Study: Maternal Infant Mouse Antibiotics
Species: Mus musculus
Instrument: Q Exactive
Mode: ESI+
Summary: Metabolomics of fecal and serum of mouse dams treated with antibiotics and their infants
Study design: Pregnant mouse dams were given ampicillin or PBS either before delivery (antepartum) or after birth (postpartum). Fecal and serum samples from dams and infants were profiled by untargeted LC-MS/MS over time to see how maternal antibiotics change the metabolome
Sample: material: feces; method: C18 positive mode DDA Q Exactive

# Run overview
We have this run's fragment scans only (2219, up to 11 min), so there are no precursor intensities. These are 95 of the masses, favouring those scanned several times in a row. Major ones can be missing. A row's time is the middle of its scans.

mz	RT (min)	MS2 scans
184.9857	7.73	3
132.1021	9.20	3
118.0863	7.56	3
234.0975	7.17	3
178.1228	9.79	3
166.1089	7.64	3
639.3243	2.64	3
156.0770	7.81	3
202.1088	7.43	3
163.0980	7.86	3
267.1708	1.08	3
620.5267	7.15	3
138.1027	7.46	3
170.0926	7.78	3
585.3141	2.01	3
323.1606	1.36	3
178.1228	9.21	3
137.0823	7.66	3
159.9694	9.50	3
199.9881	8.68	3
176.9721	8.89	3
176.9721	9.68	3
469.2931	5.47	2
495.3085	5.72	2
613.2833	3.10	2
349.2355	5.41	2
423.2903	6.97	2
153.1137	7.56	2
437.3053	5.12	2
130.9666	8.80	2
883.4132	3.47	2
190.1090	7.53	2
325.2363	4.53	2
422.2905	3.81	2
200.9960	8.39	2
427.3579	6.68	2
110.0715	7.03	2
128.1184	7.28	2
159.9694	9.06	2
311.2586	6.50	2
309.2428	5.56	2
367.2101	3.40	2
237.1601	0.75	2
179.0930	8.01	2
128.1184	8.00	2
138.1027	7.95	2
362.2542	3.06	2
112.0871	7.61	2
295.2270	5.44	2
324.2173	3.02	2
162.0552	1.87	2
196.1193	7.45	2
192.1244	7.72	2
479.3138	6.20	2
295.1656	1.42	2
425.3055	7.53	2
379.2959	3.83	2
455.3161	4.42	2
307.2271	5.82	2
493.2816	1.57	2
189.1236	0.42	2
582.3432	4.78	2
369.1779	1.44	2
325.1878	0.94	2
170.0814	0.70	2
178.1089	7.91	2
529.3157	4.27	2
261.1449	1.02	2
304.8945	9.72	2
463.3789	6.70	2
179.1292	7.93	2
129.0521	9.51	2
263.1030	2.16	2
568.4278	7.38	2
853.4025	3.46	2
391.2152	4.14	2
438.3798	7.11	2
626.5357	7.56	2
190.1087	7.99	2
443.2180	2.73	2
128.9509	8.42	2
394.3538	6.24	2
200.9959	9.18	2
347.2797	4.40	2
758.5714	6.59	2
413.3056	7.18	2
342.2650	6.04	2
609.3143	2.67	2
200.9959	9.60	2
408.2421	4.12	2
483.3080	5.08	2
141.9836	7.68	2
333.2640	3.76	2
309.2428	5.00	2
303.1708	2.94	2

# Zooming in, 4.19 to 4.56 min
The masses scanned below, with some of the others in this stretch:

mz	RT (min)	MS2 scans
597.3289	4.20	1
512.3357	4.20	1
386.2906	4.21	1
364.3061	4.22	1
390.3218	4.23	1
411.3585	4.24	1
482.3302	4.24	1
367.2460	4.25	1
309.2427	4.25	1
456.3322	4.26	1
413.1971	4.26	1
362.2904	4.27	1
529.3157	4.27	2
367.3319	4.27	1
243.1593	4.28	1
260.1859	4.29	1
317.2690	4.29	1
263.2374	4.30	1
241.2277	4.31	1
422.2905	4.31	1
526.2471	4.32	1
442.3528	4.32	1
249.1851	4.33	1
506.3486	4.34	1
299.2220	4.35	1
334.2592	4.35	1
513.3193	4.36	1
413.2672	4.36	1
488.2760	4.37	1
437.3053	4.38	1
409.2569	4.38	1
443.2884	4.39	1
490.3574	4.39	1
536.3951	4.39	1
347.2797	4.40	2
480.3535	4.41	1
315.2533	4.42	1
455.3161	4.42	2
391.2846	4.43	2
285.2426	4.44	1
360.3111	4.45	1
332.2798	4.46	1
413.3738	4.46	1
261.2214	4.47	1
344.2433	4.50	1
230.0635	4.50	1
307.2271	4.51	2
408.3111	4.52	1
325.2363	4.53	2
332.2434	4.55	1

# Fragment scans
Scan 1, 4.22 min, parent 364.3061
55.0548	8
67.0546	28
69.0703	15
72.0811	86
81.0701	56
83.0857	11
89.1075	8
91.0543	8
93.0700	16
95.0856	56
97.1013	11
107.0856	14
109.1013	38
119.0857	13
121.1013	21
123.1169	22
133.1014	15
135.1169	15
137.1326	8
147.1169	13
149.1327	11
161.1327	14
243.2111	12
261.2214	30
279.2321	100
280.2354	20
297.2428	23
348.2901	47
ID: Ion formula C19H42NO5+; adduct and structure open. Class: Fatty Acyls.
Peaks: 55.0548: C4H7+ | 67.0546: C5H7+ | 69.0703: C5H9+ | 81.0701: C6H9+ | 83.0857: C6H11+ | 91.0543: C7H7+ | 93.0700: C7H9+ | 95.0856: C7H11+ | 97.1013: C7H13+ | 107.0856: C8H11+ | 109.1013: C8H13+ | 119.0857: C9H11+ | 123.1169: C9H15+ | 133.1014: C10H13+ | 135.1169: C10H15+ | 137.1326: C10H17+ | 147.1169: C11H15+ | 149.1327: C11H17+ | 161.1327: C12H17+ | 261.2214: C18H29O+ | 279.2321: C18H31O2+ | 297.2428: C18H33O3+

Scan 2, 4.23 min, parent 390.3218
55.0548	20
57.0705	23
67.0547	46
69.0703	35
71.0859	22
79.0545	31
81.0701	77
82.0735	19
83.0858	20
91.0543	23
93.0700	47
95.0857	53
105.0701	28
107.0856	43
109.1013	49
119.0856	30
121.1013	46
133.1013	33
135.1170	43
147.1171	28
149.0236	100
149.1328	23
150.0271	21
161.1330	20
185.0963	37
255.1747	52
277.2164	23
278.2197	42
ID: Tentative composition C21H44NO5+.
Peaks: 55.0548: C4H7+ | 57.0705: C4H9+ | 67.0547: C5H7+ | 69.0703: C5H9+ | 71.0859: C5H11+ | 79.0545: C6H7+ | 81.0701: C6H9+ | 83.0858: C6H11+ | 91.0543: C7H7+ | 93.0700: C7H9+ | 95.0857: C7H11+ | 105.0701: C8H9+ | 107.0856: C8H11+ | 109.1013: C8H13+ | 119.0856: C9H11+ | 133.1013: C10H13+ | 135.1170: C10H15+ | 147.1171: C11H15+ | 149.1328: C11H17+ | 161.1330: C12H17+ | 277.2164: C18H29O2+

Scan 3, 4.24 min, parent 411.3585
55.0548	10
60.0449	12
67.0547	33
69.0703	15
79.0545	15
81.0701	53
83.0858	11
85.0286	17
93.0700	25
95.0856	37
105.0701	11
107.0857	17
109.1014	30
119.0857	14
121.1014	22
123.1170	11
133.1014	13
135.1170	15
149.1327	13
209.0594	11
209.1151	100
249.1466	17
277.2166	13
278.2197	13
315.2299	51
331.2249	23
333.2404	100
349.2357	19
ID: Fragments with one fitting formula: 149.1327 C11H17+, 135.1170 C10H15+, 133.1014 C10H13+, 123.1170 C9H15+, 119.0857 C9H11+, 109.1014 C8H13+, 107.0857 C8H11+, 105.0701 C8H9+, 95.0856 C7H11+, 93.0700 C7H9+, 85.0286 C4H5O2+, 83.0858 C6H11+, 81.0701 C6H9+, 79.0545 C6H7+, 69.0703 C5H9+, 67.0547 C5H7+, 60.0449 C2H6NO+, 55.0548 C4H7+.

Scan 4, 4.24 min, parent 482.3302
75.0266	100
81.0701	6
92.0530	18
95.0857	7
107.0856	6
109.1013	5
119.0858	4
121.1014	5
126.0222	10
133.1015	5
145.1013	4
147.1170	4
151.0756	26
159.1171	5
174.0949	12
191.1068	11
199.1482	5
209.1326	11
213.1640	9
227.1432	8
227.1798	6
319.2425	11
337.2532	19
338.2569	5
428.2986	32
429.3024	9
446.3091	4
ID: Tentatively CSCCNC(=O)CCC(C)C1CCC2C3C(O)CC4CC(O)CCC4(C)C3CC(O)C12C or a related isomer (C27H47NO4S, [M+H]+). Class: Steroids and steroid derivatives.
Ranked candidates for C27H47NO4S [M+H]+: 0.40 CSCCNC(=O)CCC(C)C1CCC2C3C(O)CC4CC(O)CCC4(C)C3CC(O)C12C | 0.13 CSCCNC(=O)CCC(C)C1CCC2C3C(O)C(O)C4CC(O)CCC4(C)C3CCC12C | 0.47 something else
Peaks: 75.0266: C3H7S+ | 81.0701: C6H9+ | 92.0530: C3H10NS+ | 95.0857: C7H11+ | 107.0856: C8H11+ | 109.1013: C8H13+ | 119.0858: C9H11+ | 126.0222: C2H8NO3S+ | 133.1015: C10H13+ | 145.1013: C11H13+ | 147.1170: C11H15+ | 151.0756: C9H11O2+ | 159.1171: C12H15+ | 174.0949: C8H16NOS+ | 191.1068: C12H15O2+ | 199.1482: C15H19+ | 209.1326: C16H17+ | 213.1640: C16H21+ | 227.1432: C16H19O+ | 227.1798: C17H23+ | 319.2425: C24H31+ | 337.2532: C24H33O+ | 428.2986: C27H42NOS+ | 446.3091: C27H44NO2S+

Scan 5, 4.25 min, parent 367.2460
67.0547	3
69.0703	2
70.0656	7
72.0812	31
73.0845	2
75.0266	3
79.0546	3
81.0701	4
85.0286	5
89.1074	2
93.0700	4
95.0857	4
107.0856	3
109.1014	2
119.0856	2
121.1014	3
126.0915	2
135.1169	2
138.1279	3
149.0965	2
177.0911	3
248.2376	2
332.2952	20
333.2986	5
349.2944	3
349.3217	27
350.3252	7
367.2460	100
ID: Fragments with one fitting formula: 149.0965 C10H13O+, 138.1279 C9H16N+, 135.1169 C10H15+, 126.0915 C7H12NO+, 119.0856 C9H11+, 109.1014 C8H13+, 107.0856 C8H11+, 95.0857 C7H11+, 93.0700 C7H9+, 89.1074 C4H13N2+, 85.0286 C4H5O2+, 81.0701 C6H9+, 79.0546 C6H7+, 72.0812 C4H10N+, 70.0656 C4H8N+, 69.0703 C5H9+, 67.0547 C5H7+.

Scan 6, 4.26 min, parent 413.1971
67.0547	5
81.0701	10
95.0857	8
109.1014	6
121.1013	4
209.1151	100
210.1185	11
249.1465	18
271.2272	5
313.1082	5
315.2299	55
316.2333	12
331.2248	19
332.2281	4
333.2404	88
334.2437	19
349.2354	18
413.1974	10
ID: Ion C19H34NaO6S+, likely [M+Na]+ of C19H34O6S; structure open.
Peaks: 67.0547: C5H7+ | 81.0701: C6H9+ | 95.0857: C7H11+ | 109.1014: C8H13+ | 209.1151: C10H18NaO3+ | 249.1465: C13H22NaO3+ | 271.2272: C16H31O3+ | 313.1082: C13H22NaO5S+ | 315.2299: C19H32NaO2+ | 331.2248: C19H32NaO3+ | 333.2404: C19H34NaO3+ | 349.2354: C19H34NaO4+ | 413.1974: C19H34NaO6S+ precursor

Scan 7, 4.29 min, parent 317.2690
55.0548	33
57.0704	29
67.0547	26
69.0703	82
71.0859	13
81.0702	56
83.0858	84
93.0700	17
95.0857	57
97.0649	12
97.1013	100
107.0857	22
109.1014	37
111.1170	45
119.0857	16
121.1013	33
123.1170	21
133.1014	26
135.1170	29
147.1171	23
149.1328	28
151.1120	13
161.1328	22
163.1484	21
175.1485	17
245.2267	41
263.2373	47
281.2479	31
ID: Ion C18H37O4+, likely [M+H]+ of C18H36O4; structure open. Class: Fatty Acyls.
Peaks: 55.0548: C4H7+ | 57.0704: C4H9+ | 67.0547: C5H7+ | 69.0703: C5H9+ | 71.0859: C5H11+ | 81.0702: C6H9+ | 83.0858: C6H11+ | 93.0700: C7H9+ | 95.0857: C7H11+ | 97.0649: C6H9O+ | 97.1013: C7H13+ | 107.0857: C8H11+ | 109.1014: C8H13+ | 111.1170: C8H15+ | 119.0857: C9H11+ | 123.1170: C9H15+ | 133.1014: C10H13+ | 135.1170: C10H15+ | 147.1171: C11H15+ | 149.1328: C11H17+ | 151.1120: C10H15O+ | 161.1328: C12H17+ | 163.1484: C12H19+ | 245.2267: C18H29+ | 263.2373: C18H31O+ | 281.2479: C18H33O2+

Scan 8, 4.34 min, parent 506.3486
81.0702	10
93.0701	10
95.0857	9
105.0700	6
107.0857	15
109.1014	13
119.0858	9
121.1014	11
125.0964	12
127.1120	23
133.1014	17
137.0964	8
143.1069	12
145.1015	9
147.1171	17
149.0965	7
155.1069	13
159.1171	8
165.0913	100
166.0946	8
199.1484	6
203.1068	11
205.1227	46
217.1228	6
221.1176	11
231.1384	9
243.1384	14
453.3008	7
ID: Ion formula C29H48NO6+; adduct and structure open.
Peaks: 81.0702: C6H9+ | 93.0701: C7H9+ | 95.0857: C7H11+ | 105.0700: C8H9+ | 107.0857: C8H11+ | 109.1014: C8H13+ | 119.0858: C9H11+ | 125.0964: C8H13O+ | 127.1120: C8H15O+ | 133.1014: C10H13+ | 137.0964: C9H13O+ | 143.1069: C8H15O2+ | 145.1015: C11H13+ | 147.1171: C11H15+ | 149.0965: C10H13O+ | 155.1069: C9H15O2+ | 159.1171: C12H15+ | 165.0913: C10H13O2+ | 199.1484: C15H19+ | 203.1068: C13H15O2+ | 205.1227: C13H17O2+ | 217.1228: C14H17O2+ | 221.1176: C13H17O3+ | 231.1384: C15H19O2+ | 243.1384: C16H19O2+ | 453.3008: C29H41O4+

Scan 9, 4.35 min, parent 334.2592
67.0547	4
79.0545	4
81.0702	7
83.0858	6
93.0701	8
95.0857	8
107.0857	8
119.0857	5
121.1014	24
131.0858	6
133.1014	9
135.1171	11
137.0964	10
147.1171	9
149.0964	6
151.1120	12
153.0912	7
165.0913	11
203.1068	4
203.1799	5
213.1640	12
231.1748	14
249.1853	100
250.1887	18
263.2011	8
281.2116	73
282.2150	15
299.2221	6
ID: Ion C17H36NO5+, likely [M+NH4]+ of C17H32O5; structure open.
Peaks: 67.0547: C5H7+ | 79.0545: C6H7+ | 81.0702: C6H9+ | 83.0858: C6H11+ | 93.0701: C7H9+ | 95.0857: C7H11+ | 107.0857: C8H11+ | 119.0857: C9H11+ | 131.0858: C10H11+ | 133.1014: C10H13+ | 135.1171: C10H15+ | 137.0964: C9H13O+ | 147.1171: C11H15+ | 149.0964: C10H13O+ | 151.1120: C10H15O+ | 153.0912: C9H13O2+ | 165.0913: C10H13O2+ | 203.1799: C15H23+ | 231.1748: C16H23O+ | 249.1853: C16H25O2+ | 263.2011: C17H27O2+ | 281.2116: C17H29O3+ | 299.2221: C17H31O4+

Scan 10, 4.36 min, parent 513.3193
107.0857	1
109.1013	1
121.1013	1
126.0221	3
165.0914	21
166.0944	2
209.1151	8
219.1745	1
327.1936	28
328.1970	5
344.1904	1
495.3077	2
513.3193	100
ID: Ion C29H46NaO6+, likely [M+Na]+ of C29H46O6; structure open.
Peaks: 107.0857: C8H11+ | 109.1013: C8H13+ | 165.0914: C10H13O2+ | 209.1151: C10H18NaO3+ | 219.1745: C15H23O+ | 327.1936: C19H28NaO3+ | 495.3077: C29H44NaO5+ | 513.3193: C29H46NaO6+ precursor

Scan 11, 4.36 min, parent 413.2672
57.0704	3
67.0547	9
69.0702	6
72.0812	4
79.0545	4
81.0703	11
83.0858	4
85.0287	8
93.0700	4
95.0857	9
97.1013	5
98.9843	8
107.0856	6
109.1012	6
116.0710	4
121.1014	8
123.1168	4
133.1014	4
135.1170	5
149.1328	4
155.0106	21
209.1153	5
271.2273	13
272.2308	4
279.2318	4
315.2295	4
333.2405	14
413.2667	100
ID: Ion formula C24H38NaO4+; adduct and structure open. Another ion of the same compound would help confirm this.
Peaks: 57.0704: C4H9+ | 67.0547: C5H7+ | 69.0702: C5H9+ | 79.0545: C6H7+ | 81.0703: C6H9+ | 83.0858: C6H11+ | 85.0287: C4H5O2+ | 93.0700: C7H9+ | 95.0857: C7H11+ | 97.1013: C7H13+ | 107.0856: C8H11+ | 109.1012: C8H13+ | 123.1168: C9H15+ | 133.1014: C10H13+ | 135.1170: C10H15+ | 149.1328: C11H17+ | 209.1153: C10H18NaO3+ | 271.2273: C16H31O3+ | 279.2318: C18H31O2+ | 315.2295: C19H32NaO2+ | 333.2405: C19H34NaO3+ | 413.2667: C24H38NaO4+ precursor

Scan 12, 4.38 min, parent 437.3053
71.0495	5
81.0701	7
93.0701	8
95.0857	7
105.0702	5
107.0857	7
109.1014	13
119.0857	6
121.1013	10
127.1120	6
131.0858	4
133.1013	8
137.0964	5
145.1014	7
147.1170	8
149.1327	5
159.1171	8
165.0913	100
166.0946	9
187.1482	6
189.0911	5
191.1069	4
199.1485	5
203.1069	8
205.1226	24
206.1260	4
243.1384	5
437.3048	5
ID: Ion formula C29H41O3+; adduct and structure open.
Peaks: 71.0495: C4H7O+ | 81.0701: C6H9+ | 93.0701: C7H9+ | 95.0857: C7H11+ | 105.0702: C8H9+ | 107.0857: C8H11+ | 109.1014: C8H13+ | 119.0857: C9H11+ | 127.1120: C8H15O+ | 131.0858: C10H11+ | 133.1013: C10H13+ | 137.0964: C9H13O+ | 145.1014: C11H13+ | 147.1170: C11H15+ | 149.1327: C11H17+ | 159.1171: C12H15+ | 165.0913: C10H13O2+ | 187.1482: C14H19+ | 189.0911: C12H13O2+ | 191.1069: C12H15O2+ | 199.1485: C15H19+ | 203.1069: C13H15O2+ | 205.1226: C13H17O2+ | 243.1384: C16H19O2+ | 437.3048: C29H41O3+ precursor

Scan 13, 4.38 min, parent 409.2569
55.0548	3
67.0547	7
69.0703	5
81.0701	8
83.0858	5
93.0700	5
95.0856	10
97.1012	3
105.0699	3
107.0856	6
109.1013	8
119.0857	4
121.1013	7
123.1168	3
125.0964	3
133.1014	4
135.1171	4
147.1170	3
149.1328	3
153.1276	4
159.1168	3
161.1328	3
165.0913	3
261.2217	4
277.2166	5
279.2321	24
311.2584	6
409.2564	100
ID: Ion C21H38NaO6+, likely [M+Na]+ of C21H38O6; structure open. Another ion of the same compound would help confirm this.
Peaks: 55.0548: C4H7+ | 67.0547: C5H7+ | 69.0703: C5H9+ | 81.0701: C6H9+ | 83.0858: C6H11+ | 93.0700: C7H9+ | 95.0856: C7H11+ | 97.1012: C7H13+ | 105.0699: C8H9+ | 107.0856: C8H11+ | 109.1013: C8H13+ | 119.0857: C9H11+ | 123.1168: C9H15+ | 125.0964: C8H13O+ | 133.1014: C10H13+ | 135.1171: C10H15+ | 147.1170: C11H15+ | 149.1328: C11H17+ | 153.1276: C10H17O+ | 159.1168: C12H15+ | 161.1328: C12H17+ | 165.0913: C10H13O2+ | 261.2217: C18H29O+ | 277.2166: C18H29O2+ | 279.2321: C18H31O2+ | 311.2584: C19H35O3+ | 409.2564: C21H38NaO6+ precursor

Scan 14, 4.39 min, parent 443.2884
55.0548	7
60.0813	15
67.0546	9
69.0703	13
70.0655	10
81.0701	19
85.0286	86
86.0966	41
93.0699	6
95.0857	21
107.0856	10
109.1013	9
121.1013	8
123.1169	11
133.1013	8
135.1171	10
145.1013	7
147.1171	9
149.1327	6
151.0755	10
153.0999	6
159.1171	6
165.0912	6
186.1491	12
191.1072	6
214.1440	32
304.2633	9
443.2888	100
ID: Ranked ion formulas (unconfirmed): C19H44N2O7P+, score 0.33. Fragments with one fitting formula: 159.1171 C12H15+, 151.0755 C9H11O2+, 149.1327 C11H17+, 147.1171 C11H15+, 145.1013 C11H13+, 135.1171 C10H15+, 133.1013 C10H13+, 123.1169 C9H15+, 109.1013 C8H13+, 107.0856 C8H11+, 95.0857 C7H11+, 93.0699 C7H9+, 86.0966 C5H12N+, 85.0286 C4H5O2+, 81.0701 C6H9+, 70.0655 C4H8N+, 69.0703 C5H9+, 67.0546 C5H7+, 60.0813 C3H10N+, 55.0548 C4H7+.

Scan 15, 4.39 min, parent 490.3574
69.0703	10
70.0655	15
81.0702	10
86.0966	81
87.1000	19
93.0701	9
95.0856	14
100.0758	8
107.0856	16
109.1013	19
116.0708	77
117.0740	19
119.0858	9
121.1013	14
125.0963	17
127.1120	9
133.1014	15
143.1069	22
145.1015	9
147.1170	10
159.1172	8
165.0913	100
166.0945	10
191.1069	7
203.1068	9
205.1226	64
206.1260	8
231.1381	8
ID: Ranked ion formulas (unconfirmed): C26H52NO5S+, score 0.20. Fragments with one fitting formula: 165.0913 C10H13O2+, 159.1172 C12H15+, 147.1170 C11H15+, 145.1015 C11H13+, 143.1069 C8H15O2+, 133.1014 C10H13+, 127.1120 C8H15O+, 125.0963 C8H13O+, 119.0858 C9H11+, 116.0708 C5H10NO2+, 109.1013 C8H13+, 107.0856 C8H11+, 100.0758 C5H10NO+, 95.0856 C7H11+, 93.0701 C7H9+, 86.0966 C5H12N+, 81.0702 C6H9+, 70.0655 C4H8N+, 69.0703 C5H9+.

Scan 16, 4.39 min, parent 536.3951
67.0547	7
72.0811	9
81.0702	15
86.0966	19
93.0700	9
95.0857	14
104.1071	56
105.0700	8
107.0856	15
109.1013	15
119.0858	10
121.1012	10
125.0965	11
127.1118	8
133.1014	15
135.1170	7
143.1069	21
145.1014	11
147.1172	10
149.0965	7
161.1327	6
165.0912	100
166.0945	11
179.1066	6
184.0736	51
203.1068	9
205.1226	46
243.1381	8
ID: Fragments with one fitting formula: 161.1327 C12H17+, 149.0965 C10H13O+, 147.1172 C11H15+, 145.1014 C11H13+, 143.1069 C8H15O2+, 135.1170 C10H15+, 133.1014 C10H13+, 127.1118 C8H15O+, 125.0965 C8H13O+, 119.0858 C9H11+, 109.1013 C8H13+, 107.0856 C8H11+, 105.0700 C8H9+, 104.1071 C5H14NO+, 95.0857 C7H11+, 93.0700 C7H9+, 86.0966 C5H12N+, 81.0702 C6H9+, 72.0811 C4H10N+, 67.0547 C5H7+.

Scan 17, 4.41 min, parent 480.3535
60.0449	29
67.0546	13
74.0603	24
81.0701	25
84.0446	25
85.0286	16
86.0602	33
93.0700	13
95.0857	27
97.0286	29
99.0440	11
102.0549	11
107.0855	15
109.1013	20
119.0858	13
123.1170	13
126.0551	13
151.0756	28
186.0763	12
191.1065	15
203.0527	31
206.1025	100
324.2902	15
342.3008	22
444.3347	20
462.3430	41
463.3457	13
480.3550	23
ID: Ion formula C24H50NO8+; adduct and structure open.
Peaks: 60.0449: C2H6NO+ | 67.0546: C5H7+ | 74.0603: C3H8NO+ | 81.0701: C6H9+ | 84.0446: C4H6NO+ | 85.0286: C4H5O2+ | 86.0602: C4H8NO+ | 93.0700: C7H9+ | 95.0857: C7H11+ | 97.0286: C5H5O2+ | 99.0440: C5H7O2+ | 102.0549: C4H8NO2+ | 107.0855: C8H11+ | 109.1013: C8H13+ | 119.0858: C9H11+ | 123.1170: C9H15+ | 126.0551: C6H8NO2+ | 151.0756: C9H11O2+ | 186.0763: C8H12NO4+ | 191.1065: C12H15O2+ | 206.1025: C8H16NO5+ | 342.3008: C20H40NO3+ | 462.3430: C24H48NO7+ | 480.3550: C24H50NO8+ precursor

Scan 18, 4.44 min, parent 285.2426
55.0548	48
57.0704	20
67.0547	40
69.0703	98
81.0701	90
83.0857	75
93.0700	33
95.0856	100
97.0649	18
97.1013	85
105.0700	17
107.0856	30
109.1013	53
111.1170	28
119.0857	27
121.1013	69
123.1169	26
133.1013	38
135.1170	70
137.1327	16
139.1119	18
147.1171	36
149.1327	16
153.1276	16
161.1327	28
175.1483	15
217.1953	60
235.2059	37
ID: Ion formula C17H33O3+; adduct and structure open.
Peaks: 55.0548: C4H7+ | 57.0704: C4H9+ | 67.0547: C5H7+ | 69.0703: C5H9+ | 81.0701: C6H9+ | 83.0857: C6H11+ | 93.0700: C7H9+ | 95.0856: C7H11+ | 97.0649: C6H9O+ | 97.1013: C7H13+ | 105.0700: C8H9+ | 107.0856: C8H11+ | 109.1013: C8H13+ | 111.1170: C8H15+ | 119.0857: C9H11+ | 123.1169: C9H15+ | 133.1013: C10H13+ | 135.1170: C10H15+ | 137.1327: C10H17+ | 139.1119: C9H15O+ | 147.1171: C11H15+ | 149.1327: C11H17+ | 153.1276: C10H17O+ | 217.1953: C16H25+ | 235.2059: C16H27O+

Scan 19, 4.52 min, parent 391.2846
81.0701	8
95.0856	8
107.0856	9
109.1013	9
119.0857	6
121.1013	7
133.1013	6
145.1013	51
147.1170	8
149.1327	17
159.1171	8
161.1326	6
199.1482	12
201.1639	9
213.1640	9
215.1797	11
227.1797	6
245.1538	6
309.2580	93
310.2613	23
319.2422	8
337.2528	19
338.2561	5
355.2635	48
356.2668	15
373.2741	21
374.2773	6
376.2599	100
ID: Ion formula C24H39O4+; adduct and structure open.
Peaks: 81.0701: C6H9+ | 95.0856: C7H11+ | 107.0856: C8H11+ | 109.1013: C8H13+ | 119.0857: C9H11+ | 133.1013: C10H13+ | 145.1013: C11H13+ | 147.1170: C11H15+ | 149.1327: C11H17+ | 159.1171: C12H15+ | 161.1326: C12H17+ | 199.1482: C15H19+ | 201.1639: C15H21+ | 213.1640: C16H21+ | 215.1797: C16H23+ | 227.1797: C17H23+ | 245.1538: C16H21O2+ | 309.2580: C23H33+ | 319.2422: C24H31+ | 337.2528: C24H33O+ | 355.2635: C24H35O2+ | 373.2741: C24H37O3+

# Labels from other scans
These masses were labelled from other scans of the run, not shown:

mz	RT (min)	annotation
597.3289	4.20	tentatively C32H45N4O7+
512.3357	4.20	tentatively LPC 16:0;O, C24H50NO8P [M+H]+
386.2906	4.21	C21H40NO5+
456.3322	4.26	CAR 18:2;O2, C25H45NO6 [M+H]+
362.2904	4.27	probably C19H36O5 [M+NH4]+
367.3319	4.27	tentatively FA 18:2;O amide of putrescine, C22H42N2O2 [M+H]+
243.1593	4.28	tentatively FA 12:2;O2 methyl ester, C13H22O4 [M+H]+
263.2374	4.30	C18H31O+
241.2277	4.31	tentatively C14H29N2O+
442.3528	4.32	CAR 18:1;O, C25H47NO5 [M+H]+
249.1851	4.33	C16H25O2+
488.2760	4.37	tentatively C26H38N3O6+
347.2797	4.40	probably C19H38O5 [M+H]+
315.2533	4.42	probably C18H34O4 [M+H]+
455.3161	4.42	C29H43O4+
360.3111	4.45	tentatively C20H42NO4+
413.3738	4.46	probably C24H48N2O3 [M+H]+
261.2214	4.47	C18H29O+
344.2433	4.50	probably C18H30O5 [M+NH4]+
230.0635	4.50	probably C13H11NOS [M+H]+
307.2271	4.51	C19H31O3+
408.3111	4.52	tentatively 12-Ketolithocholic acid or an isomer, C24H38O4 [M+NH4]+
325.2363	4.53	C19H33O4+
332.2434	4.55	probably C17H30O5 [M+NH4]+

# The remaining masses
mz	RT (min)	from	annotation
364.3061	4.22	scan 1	C19H42NO5+
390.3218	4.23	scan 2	tentatively C21H44NO5+
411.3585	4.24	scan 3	unknown
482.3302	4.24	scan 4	tentatively CSCCNC(=O)CCC(C)C1CCC2C3C(O)CC4CC(O)CCC4(C)C3CC(O)C12C or an isomer, C27H47NO4S [M+H]+
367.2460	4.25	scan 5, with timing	probably [M+Na]+ of the molecule that gives 362.2904 (C19H36O5)
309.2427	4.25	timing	probably [M+H-2H2O]+ of the molecule that gives 362.2904 (C19H36O5)
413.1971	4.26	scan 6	probably C19H34O6S [M+Na]+
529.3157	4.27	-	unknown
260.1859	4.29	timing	probably [M+NH4]+ of the molecule that gives 243.1593 (tentatively FA 12:2;O2 methyl ester)
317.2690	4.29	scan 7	probably C18H36O4 [M+H]+
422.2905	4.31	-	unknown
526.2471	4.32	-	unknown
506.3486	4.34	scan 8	C29H48NO6+
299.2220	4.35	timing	probably [M+H-H2O]+ of the molecule that gives 334.2592 (C17H32O5)
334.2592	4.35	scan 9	probably C17H32O5 [M+NH4]+
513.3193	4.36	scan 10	probably C29H46O6 [M+Na]+
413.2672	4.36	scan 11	probably C24H38NaO4+
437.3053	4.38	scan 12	C29H41O3+
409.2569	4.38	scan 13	probably C21H38O6 [M+Na]+
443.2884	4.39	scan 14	unknown
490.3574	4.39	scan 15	unknown
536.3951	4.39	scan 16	unknown
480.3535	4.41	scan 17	C24H50NO8+
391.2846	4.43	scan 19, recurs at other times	C24H39O4+ (perhaps background, or a peak's tail)
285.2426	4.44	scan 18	C17H33O3+
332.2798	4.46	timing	probably [M+NH4]+ of the molecule that gives 315.2533 (C18H34O4)

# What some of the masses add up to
- At 4.27 min, 3 masses probably come from one molecule, C19H36O5: 362.2904 [M+NH4]+, 367.2460 [M+Na]+ and 309.2427 [M+H-2H2O]+.
- At 4.28 min, 2 masses probably come from one molecule, tentatively FA 12:2;O2 methyl ester (C13H22O4): 243.1593 [M+H]+ and 260.1859 [M+NH4]+.
- At 4.35 min, 2 masses probably come from one molecule, C17H32O5: 334.2592 [M+NH4]+ and 299.2220 [M+H-H2O]+.
- At 4.42 min, 2 masses probably come from one molecule, C18H34O4: 315.2533 [M+H]+ and 332.2798 [M+NH4]+.